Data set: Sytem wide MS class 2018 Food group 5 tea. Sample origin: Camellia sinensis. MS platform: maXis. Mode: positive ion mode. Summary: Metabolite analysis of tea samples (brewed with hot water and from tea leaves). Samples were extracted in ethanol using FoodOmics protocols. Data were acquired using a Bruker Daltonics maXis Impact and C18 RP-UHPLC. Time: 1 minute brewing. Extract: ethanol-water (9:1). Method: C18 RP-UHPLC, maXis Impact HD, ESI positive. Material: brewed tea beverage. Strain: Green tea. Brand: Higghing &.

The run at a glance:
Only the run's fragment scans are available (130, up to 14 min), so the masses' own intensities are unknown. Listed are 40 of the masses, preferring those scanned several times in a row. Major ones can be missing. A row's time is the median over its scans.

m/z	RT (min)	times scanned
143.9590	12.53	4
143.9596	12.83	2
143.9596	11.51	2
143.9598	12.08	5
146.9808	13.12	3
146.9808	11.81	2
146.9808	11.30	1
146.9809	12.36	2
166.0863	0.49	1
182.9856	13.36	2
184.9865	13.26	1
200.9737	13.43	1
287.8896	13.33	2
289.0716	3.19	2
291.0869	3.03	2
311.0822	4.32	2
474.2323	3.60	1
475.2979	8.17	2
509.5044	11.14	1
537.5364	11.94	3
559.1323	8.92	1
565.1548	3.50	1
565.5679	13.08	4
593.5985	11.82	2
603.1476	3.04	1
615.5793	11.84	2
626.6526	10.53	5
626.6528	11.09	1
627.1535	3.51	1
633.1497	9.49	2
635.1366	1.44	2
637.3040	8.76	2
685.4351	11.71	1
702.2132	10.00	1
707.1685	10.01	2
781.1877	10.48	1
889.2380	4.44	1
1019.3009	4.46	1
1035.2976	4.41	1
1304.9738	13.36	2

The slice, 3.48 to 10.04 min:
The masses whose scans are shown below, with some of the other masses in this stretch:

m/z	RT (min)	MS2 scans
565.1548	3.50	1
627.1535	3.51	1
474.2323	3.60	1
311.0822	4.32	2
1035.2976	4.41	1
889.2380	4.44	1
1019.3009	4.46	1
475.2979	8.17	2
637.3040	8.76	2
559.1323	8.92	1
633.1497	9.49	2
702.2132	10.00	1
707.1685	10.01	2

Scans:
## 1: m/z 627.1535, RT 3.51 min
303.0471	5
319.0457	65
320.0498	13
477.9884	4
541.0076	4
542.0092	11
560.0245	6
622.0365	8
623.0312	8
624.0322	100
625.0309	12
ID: Composition C27H31O17+; not identified further. Some main peaks are unassigned, so the spectrum may be mixed.

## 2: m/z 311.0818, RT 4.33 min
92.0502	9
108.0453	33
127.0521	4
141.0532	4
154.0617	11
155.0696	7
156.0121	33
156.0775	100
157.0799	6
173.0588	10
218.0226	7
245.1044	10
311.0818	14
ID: [M+H]+ of C12H14N4O4S, probably Sulfadimethoxine, COc1cc(NS(=O)(=O)c2ccc(N)cc2)nc(OC)n1. Estimated probability 0.79. Likely class: Benzene and substituted derivatives.
Ranked candidates for C12H14N4O4S [M+H]+: Sulfadimethoxine, COc1cc(NS(=O)(=O)c2ccc(N)cc2)nc(OC)n1 (0.79) | sulphamoprine, COc1cc(OC)nc(NS(=O)(=O)c2ccc(N)cc2)n1 (0.09) | Sulfadoxine, COc1ncnc(NS(=O)(=O)c2ccc(N)cc2)c1OC (0.05) | other (0.07)
Fragment ions: 311.0818 = C12H15N4O4S+ precursor | 245.1044 = C12H13N4O2+ | 218.0226 = C6H8N3O4S+ (piece *S(=O)(=O)Nc1cc(OC)nc(OC)n1) | 156.0121 = C6H6NO2S+ (piece *S(=O)(=O)c1ccc(N)cc1) | 155.0696 = C8H11O3+ | 154.0617 = C6H8N3O2+ (piece *Nc1cc(OC)nc(OC)n1) | 108.0453 = C6H6NO+ | 92.0502 = C6H6N+ (piece *c1ccc(N)cc1)

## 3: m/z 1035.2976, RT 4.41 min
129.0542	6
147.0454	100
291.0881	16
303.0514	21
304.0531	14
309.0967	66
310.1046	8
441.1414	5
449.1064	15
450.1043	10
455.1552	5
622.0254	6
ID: Ion C47H55O26+, likely [M+H]+ of C47H54O26; structure open. Estimated probability 0.98. Likely class: Flavonoids.
Fragment ions: 455.1552 = C21H27O11+ | 449.1064 = C21H21O11+ | 309.0967 = C15H17O7+ | 303.0514 = C15H11O7+ | 129.0542 = C6H9O3+

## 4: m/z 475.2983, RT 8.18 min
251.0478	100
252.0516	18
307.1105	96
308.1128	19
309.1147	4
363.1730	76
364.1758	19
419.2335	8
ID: Ion C28H44O4P+, likely [M+H]+ of C28H43O4P; structure open. Estimated probability 0.90. Likely class: Organic phosphoric acids and derivatives.
Fragment ions: 419.2335 = C24H36O4P+ | 363.1730 = C20H28O4P+ | 307.1105 = C16H20O4P+

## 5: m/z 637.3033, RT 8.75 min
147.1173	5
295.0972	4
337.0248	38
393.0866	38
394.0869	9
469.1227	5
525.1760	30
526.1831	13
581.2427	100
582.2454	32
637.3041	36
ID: Best ion formula, uncertain: C33H51O8P2+. Estimated probability 0.58.
Ranked candidates for C33H50O8P2 [M+H]+: CC(C)(C)c1ccc(OP2(=O)OCC3(CO2)COP(=O)(Oc2ccc(C(C)(C)C)cc2C(C)(C)C)OC3)c(C(C)(C)C)c1 (0.47) | other (0.53)
Fragment ions: 637.3041 = C33H51O8P2+ precursor | 581.2427 = C29H43O8P2+ | 525.1760 = C25H35O8P2+ | 393.0866 = C15H23O8P2+ | 295.0972 = C18H15O4+ | 147.1173 = C11H15+

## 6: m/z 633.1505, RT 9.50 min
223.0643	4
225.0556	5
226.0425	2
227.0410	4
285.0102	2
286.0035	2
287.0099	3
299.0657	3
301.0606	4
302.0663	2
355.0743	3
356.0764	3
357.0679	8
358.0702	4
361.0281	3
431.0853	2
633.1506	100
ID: Likely siloxane background ion. A better scan would help confirm this. Estimated probability 0.93.

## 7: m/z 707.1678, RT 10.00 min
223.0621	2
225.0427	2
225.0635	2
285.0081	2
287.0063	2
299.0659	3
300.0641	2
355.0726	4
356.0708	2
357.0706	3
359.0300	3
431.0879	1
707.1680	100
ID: Likely siloxane background ion. Estimated probability 0.95.

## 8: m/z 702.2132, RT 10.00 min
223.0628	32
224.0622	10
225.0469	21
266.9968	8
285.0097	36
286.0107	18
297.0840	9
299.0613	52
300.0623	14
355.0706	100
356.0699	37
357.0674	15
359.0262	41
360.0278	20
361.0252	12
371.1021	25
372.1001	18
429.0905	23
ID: Likely siloxane background ion. Estimated probability 0.95.

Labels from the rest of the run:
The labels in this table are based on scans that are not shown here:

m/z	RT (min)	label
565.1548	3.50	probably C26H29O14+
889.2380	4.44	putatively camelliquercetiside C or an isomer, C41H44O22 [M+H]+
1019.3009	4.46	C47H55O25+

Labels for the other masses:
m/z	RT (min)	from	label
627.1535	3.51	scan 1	probably C27H31O17+ (the spectrum may be mixed)
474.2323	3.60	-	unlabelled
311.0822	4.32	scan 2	likely Sulfadimethoxine, C12H14N4O4S [M+H]+, often an added standard
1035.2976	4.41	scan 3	probably C47H54O26 [M+H]+
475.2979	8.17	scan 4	probably C28H43O4P [M+H]+
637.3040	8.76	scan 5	tentatively C33H51O8P2+
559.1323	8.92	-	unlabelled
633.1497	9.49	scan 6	probably a siloxane background ion
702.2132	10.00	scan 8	probably a siloxane background ion
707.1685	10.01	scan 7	probably a siloxane background ion